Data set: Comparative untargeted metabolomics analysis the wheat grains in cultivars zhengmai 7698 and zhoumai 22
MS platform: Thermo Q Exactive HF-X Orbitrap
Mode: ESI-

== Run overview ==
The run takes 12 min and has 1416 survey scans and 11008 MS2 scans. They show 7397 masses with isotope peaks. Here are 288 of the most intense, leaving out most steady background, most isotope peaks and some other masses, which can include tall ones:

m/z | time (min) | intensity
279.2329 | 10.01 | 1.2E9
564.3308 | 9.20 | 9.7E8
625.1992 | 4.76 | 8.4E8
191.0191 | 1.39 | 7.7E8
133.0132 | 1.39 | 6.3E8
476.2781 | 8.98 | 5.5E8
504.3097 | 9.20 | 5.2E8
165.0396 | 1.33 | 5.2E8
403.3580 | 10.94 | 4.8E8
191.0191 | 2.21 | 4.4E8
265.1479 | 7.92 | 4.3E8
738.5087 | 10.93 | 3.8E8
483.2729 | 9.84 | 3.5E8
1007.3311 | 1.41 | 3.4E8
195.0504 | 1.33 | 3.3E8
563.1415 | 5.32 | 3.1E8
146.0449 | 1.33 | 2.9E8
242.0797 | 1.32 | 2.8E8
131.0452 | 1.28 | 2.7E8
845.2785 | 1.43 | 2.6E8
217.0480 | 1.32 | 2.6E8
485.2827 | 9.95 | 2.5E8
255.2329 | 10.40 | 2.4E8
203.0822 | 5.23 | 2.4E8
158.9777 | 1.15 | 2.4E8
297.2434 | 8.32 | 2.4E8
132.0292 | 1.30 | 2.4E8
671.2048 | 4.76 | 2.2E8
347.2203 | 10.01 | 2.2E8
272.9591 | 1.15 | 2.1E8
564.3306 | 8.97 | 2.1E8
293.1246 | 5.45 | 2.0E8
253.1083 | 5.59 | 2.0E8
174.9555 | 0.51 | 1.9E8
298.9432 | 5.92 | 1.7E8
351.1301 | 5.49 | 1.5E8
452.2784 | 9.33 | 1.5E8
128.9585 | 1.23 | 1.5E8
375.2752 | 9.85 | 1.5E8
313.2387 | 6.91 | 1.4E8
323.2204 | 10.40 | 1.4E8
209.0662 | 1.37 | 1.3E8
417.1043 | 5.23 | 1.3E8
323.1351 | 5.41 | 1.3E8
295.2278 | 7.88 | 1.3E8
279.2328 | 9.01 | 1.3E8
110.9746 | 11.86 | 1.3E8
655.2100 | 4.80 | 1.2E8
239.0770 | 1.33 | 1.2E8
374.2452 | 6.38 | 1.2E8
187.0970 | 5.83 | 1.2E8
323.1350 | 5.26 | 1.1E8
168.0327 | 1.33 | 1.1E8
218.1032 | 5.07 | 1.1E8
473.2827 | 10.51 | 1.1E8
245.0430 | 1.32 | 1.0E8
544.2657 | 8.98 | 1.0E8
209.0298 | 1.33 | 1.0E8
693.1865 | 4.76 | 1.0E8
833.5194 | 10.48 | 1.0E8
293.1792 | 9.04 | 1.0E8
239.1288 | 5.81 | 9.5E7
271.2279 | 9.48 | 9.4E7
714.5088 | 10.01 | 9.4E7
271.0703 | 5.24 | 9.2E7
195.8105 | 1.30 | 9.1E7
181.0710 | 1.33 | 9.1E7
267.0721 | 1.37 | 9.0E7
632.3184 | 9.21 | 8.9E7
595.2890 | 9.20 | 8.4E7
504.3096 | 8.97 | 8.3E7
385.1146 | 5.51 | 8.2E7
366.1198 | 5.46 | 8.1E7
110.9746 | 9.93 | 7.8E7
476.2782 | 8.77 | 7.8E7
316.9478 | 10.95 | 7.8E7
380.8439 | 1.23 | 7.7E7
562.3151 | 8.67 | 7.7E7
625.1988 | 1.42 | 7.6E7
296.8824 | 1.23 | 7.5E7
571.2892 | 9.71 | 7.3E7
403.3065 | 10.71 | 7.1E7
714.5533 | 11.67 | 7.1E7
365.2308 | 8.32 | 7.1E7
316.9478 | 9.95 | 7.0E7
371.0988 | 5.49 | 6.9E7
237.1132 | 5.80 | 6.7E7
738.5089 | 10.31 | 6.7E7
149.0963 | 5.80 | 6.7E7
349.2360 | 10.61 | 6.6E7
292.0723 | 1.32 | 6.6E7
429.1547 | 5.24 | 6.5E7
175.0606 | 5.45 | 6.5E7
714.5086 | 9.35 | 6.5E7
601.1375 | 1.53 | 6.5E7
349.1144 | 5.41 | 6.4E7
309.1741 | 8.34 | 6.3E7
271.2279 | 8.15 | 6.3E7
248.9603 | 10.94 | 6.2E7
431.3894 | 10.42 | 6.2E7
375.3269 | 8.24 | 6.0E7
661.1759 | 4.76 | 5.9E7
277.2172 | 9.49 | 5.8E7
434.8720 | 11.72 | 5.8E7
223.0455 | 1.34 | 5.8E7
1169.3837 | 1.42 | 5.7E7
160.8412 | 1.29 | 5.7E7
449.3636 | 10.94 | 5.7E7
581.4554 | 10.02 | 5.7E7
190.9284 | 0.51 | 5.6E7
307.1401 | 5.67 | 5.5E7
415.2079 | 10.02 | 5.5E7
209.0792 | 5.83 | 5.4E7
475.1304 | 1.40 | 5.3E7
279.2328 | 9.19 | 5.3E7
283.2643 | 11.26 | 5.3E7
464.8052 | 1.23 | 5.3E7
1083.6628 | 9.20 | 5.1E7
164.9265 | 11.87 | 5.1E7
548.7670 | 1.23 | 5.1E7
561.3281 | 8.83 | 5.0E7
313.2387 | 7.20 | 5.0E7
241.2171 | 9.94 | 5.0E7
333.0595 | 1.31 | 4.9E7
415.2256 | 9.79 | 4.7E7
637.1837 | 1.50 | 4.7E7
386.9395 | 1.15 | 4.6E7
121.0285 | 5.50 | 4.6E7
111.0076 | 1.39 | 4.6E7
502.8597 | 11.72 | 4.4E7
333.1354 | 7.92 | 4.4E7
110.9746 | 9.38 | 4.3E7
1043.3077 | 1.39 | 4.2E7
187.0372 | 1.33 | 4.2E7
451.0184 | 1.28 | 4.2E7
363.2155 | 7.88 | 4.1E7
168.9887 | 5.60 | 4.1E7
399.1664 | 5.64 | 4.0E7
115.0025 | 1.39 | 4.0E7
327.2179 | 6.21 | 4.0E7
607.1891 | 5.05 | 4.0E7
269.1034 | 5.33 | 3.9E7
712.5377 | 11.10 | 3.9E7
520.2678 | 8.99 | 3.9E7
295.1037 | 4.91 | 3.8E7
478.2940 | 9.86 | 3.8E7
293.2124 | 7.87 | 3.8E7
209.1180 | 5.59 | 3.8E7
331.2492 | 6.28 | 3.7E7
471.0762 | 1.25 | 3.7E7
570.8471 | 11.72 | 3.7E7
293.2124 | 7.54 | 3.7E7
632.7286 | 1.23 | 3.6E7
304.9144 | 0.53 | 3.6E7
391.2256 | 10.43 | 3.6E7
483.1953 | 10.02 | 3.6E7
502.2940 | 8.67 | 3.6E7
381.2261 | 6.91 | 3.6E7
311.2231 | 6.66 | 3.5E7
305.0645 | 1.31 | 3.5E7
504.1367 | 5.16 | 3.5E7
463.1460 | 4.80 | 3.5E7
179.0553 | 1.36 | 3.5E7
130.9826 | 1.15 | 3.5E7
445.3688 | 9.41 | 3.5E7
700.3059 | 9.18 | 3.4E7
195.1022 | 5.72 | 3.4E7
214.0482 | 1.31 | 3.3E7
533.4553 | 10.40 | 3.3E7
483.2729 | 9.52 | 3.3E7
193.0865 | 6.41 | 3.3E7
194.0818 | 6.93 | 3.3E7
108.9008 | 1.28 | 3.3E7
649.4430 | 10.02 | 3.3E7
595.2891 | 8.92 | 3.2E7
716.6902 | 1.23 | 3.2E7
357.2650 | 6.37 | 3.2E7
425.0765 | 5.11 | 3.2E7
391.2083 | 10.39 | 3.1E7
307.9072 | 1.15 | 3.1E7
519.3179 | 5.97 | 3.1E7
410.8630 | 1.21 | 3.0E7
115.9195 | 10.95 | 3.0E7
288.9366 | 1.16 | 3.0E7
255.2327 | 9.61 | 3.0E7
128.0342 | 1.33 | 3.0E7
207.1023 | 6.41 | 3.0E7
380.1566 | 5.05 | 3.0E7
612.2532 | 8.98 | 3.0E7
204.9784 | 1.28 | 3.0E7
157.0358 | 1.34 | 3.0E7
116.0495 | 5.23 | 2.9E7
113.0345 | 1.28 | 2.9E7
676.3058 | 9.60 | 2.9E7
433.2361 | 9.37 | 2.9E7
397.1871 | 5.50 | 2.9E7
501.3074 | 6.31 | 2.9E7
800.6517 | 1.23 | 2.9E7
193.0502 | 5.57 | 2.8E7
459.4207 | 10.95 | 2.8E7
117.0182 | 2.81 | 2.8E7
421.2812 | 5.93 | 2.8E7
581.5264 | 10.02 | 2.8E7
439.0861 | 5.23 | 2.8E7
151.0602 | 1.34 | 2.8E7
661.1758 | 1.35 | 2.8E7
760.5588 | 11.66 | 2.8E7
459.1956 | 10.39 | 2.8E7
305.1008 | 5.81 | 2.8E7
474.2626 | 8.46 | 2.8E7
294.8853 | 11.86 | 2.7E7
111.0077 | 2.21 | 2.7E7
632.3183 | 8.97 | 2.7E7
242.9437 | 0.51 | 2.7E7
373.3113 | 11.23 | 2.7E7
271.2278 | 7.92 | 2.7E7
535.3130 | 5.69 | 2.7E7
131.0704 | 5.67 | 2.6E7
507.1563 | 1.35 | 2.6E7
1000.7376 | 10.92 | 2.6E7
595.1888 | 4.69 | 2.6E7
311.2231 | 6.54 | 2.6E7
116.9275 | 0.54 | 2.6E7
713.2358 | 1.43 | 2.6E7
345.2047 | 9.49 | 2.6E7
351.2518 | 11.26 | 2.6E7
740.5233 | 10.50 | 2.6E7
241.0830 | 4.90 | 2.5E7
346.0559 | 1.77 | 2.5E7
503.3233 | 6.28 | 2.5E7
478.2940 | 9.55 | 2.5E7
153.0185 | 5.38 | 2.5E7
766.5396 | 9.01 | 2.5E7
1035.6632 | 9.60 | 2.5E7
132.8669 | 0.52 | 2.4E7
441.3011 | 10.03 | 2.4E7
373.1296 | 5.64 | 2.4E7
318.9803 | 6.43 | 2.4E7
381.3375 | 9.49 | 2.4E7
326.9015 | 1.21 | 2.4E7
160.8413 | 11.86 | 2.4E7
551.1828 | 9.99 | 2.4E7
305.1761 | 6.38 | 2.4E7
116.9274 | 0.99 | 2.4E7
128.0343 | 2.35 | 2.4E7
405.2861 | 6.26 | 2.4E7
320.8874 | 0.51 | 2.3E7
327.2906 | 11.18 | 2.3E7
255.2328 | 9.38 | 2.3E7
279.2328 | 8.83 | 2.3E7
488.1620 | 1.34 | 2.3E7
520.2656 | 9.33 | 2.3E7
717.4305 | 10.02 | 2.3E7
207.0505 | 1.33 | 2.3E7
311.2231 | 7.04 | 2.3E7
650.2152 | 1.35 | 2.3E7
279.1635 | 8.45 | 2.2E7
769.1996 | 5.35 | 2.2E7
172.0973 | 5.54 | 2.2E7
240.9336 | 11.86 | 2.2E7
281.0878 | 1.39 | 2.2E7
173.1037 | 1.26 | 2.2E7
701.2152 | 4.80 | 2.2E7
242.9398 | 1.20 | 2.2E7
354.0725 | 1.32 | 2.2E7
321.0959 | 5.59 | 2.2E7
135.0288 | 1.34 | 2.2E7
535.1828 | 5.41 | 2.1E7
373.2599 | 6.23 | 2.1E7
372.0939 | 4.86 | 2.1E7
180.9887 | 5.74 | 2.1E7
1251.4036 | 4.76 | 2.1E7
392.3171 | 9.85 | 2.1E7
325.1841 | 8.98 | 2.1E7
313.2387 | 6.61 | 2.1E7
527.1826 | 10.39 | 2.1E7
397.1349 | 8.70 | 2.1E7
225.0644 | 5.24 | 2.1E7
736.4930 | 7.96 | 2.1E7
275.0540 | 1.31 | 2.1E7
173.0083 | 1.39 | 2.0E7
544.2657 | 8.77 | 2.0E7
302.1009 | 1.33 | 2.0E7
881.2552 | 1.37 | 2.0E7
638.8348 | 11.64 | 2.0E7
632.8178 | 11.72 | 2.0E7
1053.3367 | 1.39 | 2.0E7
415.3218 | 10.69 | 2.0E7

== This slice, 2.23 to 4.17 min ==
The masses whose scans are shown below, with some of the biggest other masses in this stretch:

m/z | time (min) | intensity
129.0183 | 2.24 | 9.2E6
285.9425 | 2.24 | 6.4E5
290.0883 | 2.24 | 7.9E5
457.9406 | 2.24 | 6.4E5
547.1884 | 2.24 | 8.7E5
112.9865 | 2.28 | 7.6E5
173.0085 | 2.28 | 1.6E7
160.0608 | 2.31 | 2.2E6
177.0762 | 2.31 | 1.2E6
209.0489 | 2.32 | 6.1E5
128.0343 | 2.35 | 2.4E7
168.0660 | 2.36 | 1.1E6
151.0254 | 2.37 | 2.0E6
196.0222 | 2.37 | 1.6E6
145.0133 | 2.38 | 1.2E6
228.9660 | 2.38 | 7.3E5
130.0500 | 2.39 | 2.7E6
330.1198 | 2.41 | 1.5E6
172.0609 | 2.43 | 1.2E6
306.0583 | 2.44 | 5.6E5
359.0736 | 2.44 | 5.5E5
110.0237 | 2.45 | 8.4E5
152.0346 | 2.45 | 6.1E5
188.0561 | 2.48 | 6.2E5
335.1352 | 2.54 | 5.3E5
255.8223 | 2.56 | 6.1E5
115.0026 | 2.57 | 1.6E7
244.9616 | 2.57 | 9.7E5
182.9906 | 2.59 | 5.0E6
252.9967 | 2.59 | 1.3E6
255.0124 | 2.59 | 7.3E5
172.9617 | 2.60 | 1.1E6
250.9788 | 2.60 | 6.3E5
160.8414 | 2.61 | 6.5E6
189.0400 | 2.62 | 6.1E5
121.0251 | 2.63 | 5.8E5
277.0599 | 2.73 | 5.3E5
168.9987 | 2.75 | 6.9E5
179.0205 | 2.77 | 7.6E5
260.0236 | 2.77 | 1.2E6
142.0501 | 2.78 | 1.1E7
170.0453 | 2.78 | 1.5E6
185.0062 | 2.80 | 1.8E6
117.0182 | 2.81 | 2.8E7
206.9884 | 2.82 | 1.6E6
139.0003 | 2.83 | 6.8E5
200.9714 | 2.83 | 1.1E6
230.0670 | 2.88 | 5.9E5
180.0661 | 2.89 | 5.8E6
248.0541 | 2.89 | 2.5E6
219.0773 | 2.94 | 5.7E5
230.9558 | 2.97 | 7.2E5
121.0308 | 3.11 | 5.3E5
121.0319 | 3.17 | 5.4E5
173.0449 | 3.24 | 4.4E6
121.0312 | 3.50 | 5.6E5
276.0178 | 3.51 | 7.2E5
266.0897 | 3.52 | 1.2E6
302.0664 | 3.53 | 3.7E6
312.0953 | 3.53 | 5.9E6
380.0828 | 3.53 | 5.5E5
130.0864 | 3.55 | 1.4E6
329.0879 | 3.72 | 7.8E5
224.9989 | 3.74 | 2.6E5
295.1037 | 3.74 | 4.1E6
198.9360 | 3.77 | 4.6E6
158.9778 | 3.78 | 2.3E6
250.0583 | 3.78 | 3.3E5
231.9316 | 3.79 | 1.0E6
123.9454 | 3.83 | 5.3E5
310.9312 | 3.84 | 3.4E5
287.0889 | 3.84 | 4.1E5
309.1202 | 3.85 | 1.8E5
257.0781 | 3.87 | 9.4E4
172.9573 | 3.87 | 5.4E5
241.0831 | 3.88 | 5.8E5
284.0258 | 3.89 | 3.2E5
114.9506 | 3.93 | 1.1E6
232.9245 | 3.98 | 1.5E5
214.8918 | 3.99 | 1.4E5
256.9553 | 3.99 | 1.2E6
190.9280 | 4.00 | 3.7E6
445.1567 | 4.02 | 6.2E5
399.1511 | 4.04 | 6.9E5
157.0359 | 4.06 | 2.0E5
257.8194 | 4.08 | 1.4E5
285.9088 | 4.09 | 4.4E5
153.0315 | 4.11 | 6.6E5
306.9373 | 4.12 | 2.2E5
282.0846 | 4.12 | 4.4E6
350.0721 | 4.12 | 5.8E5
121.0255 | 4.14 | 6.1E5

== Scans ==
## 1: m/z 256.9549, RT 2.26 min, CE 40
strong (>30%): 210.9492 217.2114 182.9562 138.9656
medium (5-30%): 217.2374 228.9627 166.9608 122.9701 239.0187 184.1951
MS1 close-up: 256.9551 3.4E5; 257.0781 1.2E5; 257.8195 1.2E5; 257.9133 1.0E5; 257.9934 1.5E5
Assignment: Reads as inorganic or metal-containing ion. Estimated probability 0.80.

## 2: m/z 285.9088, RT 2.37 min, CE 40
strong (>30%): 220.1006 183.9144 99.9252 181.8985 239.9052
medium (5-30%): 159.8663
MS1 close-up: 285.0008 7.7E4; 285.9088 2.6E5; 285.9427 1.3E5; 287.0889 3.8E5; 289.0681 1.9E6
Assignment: Reads as inorganic or metal-containing ion. Estimated probability 0.80.

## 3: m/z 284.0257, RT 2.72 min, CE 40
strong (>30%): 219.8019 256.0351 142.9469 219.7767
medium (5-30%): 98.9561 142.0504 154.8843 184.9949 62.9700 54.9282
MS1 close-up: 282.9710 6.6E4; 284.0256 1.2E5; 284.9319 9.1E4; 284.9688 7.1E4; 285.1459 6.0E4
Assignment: Reads as inorganic or metal-containing ion. Estimated probability 0.65.

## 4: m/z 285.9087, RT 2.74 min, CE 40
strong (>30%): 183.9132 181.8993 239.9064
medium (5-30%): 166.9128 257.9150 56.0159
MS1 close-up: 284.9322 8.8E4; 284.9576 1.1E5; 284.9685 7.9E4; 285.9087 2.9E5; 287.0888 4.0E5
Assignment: Reads as inorganic or metal-containing ion. Estimated probability 0.80.

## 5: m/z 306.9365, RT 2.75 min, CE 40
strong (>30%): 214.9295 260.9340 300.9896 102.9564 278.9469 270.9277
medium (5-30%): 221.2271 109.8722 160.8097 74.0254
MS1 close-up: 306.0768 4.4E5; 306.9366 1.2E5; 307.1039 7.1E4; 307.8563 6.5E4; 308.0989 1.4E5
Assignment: Reads as inorganic or metal-containing ion. Estimated probability 0.65. The spectrum may be mixed.

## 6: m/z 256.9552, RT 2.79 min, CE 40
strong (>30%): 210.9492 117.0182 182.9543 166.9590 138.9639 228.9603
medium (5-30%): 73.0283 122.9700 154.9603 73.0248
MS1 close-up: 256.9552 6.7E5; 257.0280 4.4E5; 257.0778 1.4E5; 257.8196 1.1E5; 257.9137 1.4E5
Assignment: Reads as inorganic or metal-containing ion. Estimated probability 0.80. The spectrum may be mixed.

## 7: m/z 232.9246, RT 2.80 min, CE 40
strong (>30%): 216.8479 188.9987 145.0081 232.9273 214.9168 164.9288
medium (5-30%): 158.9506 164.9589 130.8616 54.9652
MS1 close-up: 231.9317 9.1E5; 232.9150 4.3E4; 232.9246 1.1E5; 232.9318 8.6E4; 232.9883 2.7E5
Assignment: Reads as inorganic or metal-containing ion. Estimated probability 0.65. The spectrum may be mixed.

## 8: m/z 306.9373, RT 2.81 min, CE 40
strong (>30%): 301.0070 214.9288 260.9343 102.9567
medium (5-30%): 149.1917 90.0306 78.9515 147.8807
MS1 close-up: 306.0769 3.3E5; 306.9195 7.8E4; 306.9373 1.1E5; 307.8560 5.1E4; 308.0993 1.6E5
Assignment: Reads as inorganic or metal-containing ion. Estimated probability 0.80. The spectrum may be mixed.

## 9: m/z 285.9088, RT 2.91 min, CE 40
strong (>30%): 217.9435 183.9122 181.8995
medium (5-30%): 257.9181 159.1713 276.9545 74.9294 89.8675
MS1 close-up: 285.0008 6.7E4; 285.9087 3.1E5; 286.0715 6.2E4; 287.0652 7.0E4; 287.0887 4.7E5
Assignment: Reads as inorganic or metal-containing ion. Estimated probability 0.80.

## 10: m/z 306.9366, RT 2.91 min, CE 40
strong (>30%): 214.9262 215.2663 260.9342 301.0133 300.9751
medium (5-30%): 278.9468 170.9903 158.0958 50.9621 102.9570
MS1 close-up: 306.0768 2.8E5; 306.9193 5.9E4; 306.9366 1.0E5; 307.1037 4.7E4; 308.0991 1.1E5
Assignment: Reads as inorganic or metal-containing ion. Estimated probability 0.80. The spectrum may be mixed.

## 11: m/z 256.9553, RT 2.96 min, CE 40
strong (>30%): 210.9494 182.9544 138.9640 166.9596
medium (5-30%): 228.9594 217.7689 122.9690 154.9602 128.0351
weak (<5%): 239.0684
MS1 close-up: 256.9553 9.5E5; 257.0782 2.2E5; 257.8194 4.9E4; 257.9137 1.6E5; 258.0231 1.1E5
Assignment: Reads as inorganic or metal-containing ion. Estimated probability 0.80.

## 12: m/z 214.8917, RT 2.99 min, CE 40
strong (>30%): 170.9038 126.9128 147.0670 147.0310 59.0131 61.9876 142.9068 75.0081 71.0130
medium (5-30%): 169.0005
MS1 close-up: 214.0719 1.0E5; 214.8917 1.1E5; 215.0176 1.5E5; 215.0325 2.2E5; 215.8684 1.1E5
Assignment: Unknown. The spectrum may be mixed.

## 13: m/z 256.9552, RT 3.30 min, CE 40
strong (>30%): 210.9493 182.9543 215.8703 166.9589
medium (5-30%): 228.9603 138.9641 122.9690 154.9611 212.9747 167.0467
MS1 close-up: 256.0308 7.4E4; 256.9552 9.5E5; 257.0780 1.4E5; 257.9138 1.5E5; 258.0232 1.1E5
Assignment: Reads as inorganic or metal-containing ion. Estimated probability 0.80.

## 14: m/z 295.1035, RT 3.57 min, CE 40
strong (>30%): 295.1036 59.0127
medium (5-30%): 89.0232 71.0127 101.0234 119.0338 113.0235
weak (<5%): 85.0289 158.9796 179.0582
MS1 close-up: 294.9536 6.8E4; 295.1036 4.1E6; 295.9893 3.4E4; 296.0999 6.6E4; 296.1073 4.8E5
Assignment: No annotation.

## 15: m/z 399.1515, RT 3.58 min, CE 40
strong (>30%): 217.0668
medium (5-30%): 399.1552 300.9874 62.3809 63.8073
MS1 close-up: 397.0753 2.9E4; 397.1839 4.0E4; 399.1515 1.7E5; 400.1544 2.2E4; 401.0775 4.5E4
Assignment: Ion formula C15H27O12-; adduct and structure open. A better scan would help confirm this. Some main peaks are unassigned, so the spectrum may be mixed.

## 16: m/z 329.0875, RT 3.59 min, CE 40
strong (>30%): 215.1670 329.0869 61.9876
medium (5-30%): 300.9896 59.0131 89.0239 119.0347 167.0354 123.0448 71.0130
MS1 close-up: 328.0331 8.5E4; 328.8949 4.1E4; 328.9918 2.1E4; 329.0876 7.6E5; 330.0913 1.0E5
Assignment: Ion formula probably C14H17O9-.

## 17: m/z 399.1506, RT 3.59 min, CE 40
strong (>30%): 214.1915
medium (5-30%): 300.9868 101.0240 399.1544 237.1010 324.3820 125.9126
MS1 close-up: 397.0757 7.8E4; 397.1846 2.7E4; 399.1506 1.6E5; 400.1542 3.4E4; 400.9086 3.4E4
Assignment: Ion formula C15H27O12-; adduct and structure open. A better scan would help confirm this. Estimated probability 0.90.
Peak assignments: 101.0240 C4H5O3-
Structure candidates for C15H28O12 [M-H]-, most likely first: CC1OC(OC(CO)COC2OC(CO)C(O)C(O)C2O)C(O)C(O)C1O, p=0.22; 2-(D-glucopyranosyloxy)-3-hydroxypropyl L-fucopyranoside, CC1OC(OCC(CO)OC2OC(CO)C(O)C(O)C2O)C(O)C(O)C1O, p=0.05; COCC1OC(OC2C(CO)OC(O)C(OC)C2O)C(OC)C(O)C1OO, p=0.05; CC(O)COCC1(OC2OC(CO)C(O)C(O)C2O)OC(CO)C(O)C1O, p=0.04; other, p=0.64

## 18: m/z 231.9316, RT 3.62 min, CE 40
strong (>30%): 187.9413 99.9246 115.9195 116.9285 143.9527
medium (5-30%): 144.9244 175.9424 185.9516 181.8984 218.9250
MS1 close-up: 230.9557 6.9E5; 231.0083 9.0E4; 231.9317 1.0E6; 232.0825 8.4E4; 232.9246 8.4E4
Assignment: Reads as inorganic or metal-containing ion. Estimated probability 0.80.

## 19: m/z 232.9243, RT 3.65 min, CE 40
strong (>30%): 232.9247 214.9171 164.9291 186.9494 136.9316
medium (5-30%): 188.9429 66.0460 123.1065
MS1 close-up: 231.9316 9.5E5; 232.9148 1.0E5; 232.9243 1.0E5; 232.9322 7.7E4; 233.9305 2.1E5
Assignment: Reads as inorganic or metal-containing ion. Estimated probability 0.80. The spectrum may be mixed.

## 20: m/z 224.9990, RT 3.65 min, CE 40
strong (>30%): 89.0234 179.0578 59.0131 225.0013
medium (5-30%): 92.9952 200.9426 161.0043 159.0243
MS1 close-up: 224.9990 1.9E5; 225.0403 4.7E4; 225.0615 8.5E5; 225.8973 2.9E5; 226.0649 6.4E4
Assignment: No confident match or formula. The spectrum may be mixed.

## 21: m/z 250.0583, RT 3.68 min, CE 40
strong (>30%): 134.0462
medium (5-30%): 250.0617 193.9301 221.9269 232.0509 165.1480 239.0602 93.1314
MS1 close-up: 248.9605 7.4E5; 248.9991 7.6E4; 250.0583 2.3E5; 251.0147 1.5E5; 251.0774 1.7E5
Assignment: Ion formula probably C9H8N5O4-. A better scan would help confirm this. Estimated probability 0.69.
Peak assignments: 134.0462 C5H4N5- loss of C4H4O4
Structure candidates for C9H9N5O4 [M-H]-, most likely first: 2-(9H-purin-6-ylamino)butanedioic acid, O=C(O)CC(Nc1ncnc2[nH]cnc12)C(=O)O, p=0.22; 2-(6-aminopurin-9-yl)butanedioic acid, Nc1ncnc2c1ncn2C(CC(=O)O)C(=O)O, p=0.07; other, p=0.71

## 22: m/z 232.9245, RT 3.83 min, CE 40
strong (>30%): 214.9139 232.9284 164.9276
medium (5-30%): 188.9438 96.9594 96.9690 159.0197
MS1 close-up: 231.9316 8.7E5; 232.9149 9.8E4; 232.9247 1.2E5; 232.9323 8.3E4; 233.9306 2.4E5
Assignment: Reads as inorganic or metal-containing ion. Estimated probability 0.65. The spectrum may be mixed.

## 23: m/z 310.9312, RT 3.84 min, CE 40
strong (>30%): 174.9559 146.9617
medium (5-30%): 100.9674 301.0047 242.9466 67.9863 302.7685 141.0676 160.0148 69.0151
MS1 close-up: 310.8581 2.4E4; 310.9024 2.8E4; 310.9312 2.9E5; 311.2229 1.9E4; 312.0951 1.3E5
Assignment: Reads as inorganic or metal-containing ion. Estimated probability 0.80.

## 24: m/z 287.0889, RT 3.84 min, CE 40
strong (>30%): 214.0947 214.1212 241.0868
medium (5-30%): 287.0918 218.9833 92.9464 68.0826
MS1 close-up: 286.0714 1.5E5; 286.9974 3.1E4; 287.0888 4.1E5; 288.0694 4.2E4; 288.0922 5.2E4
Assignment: Ion formula probably C11H15N2O7-. A better scan would help confirm this.

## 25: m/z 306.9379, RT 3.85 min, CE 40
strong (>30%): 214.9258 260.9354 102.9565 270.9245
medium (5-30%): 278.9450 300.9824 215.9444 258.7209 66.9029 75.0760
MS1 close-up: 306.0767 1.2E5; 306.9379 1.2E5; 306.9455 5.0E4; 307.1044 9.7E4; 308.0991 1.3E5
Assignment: Reads as inorganic or metal-containing ion. Estimated probability 0.80. The spectrum may be mixed.

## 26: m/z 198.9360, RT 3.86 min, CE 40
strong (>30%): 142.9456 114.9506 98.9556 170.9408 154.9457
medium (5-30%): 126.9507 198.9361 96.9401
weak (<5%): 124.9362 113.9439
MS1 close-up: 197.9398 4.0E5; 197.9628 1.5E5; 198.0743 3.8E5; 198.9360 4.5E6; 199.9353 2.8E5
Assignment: Reads as inorganic or metal-containing ion. Estimated probability 0.80.

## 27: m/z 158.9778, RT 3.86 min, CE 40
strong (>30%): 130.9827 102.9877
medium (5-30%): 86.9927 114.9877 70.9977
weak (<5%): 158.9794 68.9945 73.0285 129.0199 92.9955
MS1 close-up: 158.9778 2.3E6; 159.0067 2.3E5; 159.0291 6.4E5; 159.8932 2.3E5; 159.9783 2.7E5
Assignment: Reads as magnesium adduct ion (MgC3H3O6-). Estimated probability 0.86.

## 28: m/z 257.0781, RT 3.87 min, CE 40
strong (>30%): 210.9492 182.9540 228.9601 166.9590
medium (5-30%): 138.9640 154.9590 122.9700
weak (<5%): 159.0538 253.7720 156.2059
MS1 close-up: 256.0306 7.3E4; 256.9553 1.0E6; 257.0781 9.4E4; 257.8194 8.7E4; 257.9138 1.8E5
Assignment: Reads as inorganic or metal-containing ion. Estimated probability 0.80. The spectrum may be mixed.

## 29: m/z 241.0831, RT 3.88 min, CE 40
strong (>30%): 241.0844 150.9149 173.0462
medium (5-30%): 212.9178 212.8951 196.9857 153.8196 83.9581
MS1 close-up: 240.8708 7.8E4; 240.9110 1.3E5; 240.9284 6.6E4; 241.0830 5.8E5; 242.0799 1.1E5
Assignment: Reads as inorganic or metal-containing ion. Estimated probability 0.80.

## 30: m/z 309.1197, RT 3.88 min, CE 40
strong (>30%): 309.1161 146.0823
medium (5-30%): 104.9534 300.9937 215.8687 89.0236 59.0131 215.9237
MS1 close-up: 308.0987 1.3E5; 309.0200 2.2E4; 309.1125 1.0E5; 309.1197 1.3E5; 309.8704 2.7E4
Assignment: Ion formula probably C12H21O9-. A better scan would help confirm this. The spectrum may be mixed.

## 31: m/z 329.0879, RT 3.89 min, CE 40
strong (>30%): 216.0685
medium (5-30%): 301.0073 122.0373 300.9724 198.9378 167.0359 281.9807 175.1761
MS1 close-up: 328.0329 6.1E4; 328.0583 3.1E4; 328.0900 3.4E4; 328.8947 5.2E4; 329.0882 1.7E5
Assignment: Ion formula probably C14H17O9-. A better scan would help confirm this. Some main peaks are unassigned, so the spectrum may be mixed.

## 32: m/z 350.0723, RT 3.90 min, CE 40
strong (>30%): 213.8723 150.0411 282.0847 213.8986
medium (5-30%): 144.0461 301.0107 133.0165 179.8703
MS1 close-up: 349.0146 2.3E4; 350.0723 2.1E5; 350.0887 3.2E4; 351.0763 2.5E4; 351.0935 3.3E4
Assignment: Ion formula probably C11H13N5NaO7-. Another ion of the same compound would help confirm this. Some main peaks are unassigned, so the spectrum may be mixed.

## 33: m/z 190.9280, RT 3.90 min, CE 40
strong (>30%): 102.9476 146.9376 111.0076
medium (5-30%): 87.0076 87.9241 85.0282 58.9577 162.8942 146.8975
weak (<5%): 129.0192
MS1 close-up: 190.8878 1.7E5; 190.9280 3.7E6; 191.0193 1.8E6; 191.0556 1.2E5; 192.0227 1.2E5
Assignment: Reads as inorganic or metal-containing ion. Estimated probability 0.80.

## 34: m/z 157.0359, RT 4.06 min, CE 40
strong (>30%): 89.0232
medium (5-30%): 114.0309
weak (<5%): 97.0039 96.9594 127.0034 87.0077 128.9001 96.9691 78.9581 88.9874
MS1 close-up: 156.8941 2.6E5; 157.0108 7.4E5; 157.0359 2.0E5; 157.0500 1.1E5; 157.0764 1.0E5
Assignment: Tentatively Allantoin, NC(=O)NC1N=C(O)N=C1O or a related isomer (C4H6N4O3, [M-H]-). Estimated probability 0.61. The spectrum may be mixed.
Peak assignments: 114.0309 C3H4N3O2- loss of HNCO; 97.0039 C3HN2O2- loss of CH4N2O
Structure candidates for C4H6N4O3 [M-H]-, most likely first: Allantoin, NC(=O)NC1N=C(O)N=C1O, p=0.23; other, p=0.77

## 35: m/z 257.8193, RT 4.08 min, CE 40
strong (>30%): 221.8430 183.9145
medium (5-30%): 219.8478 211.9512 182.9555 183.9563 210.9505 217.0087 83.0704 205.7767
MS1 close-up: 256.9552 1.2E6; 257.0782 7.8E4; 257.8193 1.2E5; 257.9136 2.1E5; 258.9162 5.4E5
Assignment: Reads as inorganic or metal-containing ion. Estimated probability 0.65. The spectrum may be mixed.

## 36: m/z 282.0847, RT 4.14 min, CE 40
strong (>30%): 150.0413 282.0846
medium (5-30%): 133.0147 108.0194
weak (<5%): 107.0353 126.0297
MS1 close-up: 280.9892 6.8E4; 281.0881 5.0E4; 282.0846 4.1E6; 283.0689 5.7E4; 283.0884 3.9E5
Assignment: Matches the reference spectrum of Guanosine. Formula C10H13N5O5, ion [M-H]-, structure N=c1nc(O)c2ncn(C3OC(CO)C(O)C3O)c2[nH]1.
Peak assignments: 282.0846 precursor; 150.0413 C5H4N5O- loss of C5H8O4; 126.0297 C4H4N3O2- loss of C6H8N2O3; 108.0194 C4H2N3O- loss of C6H10N2O4; 107.0353 C4H3N4- loss of C6H9NO5

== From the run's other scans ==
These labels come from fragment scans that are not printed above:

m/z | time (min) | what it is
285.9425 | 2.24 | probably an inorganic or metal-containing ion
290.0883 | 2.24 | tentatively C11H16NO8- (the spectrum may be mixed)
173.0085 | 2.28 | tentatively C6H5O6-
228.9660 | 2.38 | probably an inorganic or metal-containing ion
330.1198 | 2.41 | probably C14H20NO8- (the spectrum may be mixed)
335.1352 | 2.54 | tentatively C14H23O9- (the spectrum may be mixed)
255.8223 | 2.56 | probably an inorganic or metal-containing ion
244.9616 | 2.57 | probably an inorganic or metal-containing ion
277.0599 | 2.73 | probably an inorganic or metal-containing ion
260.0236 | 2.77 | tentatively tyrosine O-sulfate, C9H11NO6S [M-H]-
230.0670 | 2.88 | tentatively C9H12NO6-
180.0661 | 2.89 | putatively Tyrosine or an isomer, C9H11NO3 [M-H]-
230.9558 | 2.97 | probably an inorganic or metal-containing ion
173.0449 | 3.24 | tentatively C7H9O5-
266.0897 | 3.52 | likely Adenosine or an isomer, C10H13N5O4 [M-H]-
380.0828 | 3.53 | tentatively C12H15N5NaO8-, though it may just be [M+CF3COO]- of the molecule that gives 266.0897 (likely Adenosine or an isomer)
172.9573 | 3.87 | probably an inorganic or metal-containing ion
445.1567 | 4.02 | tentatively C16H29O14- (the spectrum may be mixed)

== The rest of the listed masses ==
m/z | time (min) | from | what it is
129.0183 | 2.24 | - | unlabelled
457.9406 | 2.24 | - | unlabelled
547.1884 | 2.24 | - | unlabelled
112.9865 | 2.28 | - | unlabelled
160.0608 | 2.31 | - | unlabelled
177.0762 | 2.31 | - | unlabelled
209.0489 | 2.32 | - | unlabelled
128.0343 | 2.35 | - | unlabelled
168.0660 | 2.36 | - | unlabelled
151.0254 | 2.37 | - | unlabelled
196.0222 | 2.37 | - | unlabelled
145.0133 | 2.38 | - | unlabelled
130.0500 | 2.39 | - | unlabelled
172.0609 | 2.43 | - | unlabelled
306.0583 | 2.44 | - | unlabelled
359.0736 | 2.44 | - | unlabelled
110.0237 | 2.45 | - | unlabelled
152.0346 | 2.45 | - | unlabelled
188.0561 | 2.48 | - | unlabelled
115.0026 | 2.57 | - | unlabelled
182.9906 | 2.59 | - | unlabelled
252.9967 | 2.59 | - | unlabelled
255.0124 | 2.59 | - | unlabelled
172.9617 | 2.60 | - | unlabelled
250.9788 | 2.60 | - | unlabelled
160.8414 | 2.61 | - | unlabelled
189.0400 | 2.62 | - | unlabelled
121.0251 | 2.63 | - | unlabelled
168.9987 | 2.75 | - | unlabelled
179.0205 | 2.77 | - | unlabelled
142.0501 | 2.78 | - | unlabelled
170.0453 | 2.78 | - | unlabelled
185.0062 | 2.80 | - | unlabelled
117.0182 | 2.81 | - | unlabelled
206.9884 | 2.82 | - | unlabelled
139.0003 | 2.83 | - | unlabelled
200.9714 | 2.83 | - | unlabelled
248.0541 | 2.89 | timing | probably [M-H+HCOONa]- of the molecule that gives 180.0661 (putatively Tyrosine or an isomer)
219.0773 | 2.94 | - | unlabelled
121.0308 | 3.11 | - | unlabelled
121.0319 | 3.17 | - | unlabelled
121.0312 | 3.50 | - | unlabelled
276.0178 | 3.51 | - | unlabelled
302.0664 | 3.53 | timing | probably [M+Cl]- of the molecule that gives 266.0897 (likely Adenosine or an isomer)
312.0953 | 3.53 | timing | probably [M+HCOO]- of the molecule that gives 266.0897 (likely Adenosine or an isomer)
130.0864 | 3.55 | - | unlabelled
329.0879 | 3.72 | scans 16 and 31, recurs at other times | tentatively C14H17O9- (perhaps background, or a peak's tail)
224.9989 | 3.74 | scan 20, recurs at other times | unlabelled (perhaps background, or a peak's tail)
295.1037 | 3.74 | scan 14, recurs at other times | unlabelled (perhaps background, or a peak's tail)
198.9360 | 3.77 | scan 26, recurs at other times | probably an inorganic or metal-containing ion (perhaps background, or a peak's tail)
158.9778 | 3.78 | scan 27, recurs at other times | probably a magnesium adduct ion (perhaps background, or a peak's tail)
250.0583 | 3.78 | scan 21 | tentatively C9H8N5O4-
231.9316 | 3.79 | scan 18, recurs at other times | probably an inorganic or metal-containing ion (perhaps background, or a peak's tail)
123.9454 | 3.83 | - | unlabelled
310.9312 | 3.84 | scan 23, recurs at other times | probably an inorganic or metal-containing ion (perhaps background, or a peak's tail)
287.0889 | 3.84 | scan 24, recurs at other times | tentatively C11H15N2O7- (perhaps background, or a peak's tail)
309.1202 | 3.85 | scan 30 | tentatively C12H21O9- (the spectrum may be mixed)
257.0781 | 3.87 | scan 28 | probably an inorganic or metal-containing ion
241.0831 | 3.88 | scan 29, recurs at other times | probably an inorganic or metal-containing ion (perhaps background, or a peak's tail)
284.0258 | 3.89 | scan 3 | probably an inorganic or metal-containing ion
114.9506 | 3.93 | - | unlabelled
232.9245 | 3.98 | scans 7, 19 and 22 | probably an inorganic or metal-containing ion
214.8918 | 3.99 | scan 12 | unlabelled
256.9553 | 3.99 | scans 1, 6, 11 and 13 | probably an inorganic or metal-containing ion
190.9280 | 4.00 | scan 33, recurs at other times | probably an inorganic or metal-containing ion (perhaps background, or a peak's tail)
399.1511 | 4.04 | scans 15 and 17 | probably C15H27O12- (the spectrum may be mixed)
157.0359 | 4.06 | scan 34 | tentatively Allantoin or an isomer, C4H6N4O3 [M-H]- (the spectrum may be mixed)
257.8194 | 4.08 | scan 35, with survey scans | probably an isotope peak of 255.8223
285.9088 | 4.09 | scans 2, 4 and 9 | probably an inorganic or metal-containing ion
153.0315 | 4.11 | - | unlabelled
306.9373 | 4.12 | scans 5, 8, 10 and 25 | probably an inorganic or metal-containing ion
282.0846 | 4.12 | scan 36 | putatively Guanosine, C10H13N5O5 [M-H]-
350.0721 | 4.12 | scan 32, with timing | probably [M-H+HCOONa]- of the molecule that gives 282.0846 (putatively Guanosine)
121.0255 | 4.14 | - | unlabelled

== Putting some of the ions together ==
- At 2.89 min, 2 masses probably come from one molecule, putatively Tyrosine or an isomer (C9H11NO3): 180.0661 [M-H]- and 248.0541 [M-H+HCOONa]-.
- At 3.52 min, 3 masses probably come from one molecule, likely Adenosine or an isomer (C10H13N5O4): 266.0897 [M-H]-, 312.0953 [M+HCOO]- and 302.0664 [M+Cl]-.
- At 4.12 min, 2 masses probably come from one molecule, putatively Guanosine (C10H13N5O5): 282.0846 [M-H]- and 350.0721 [M-H+HCOONa]-.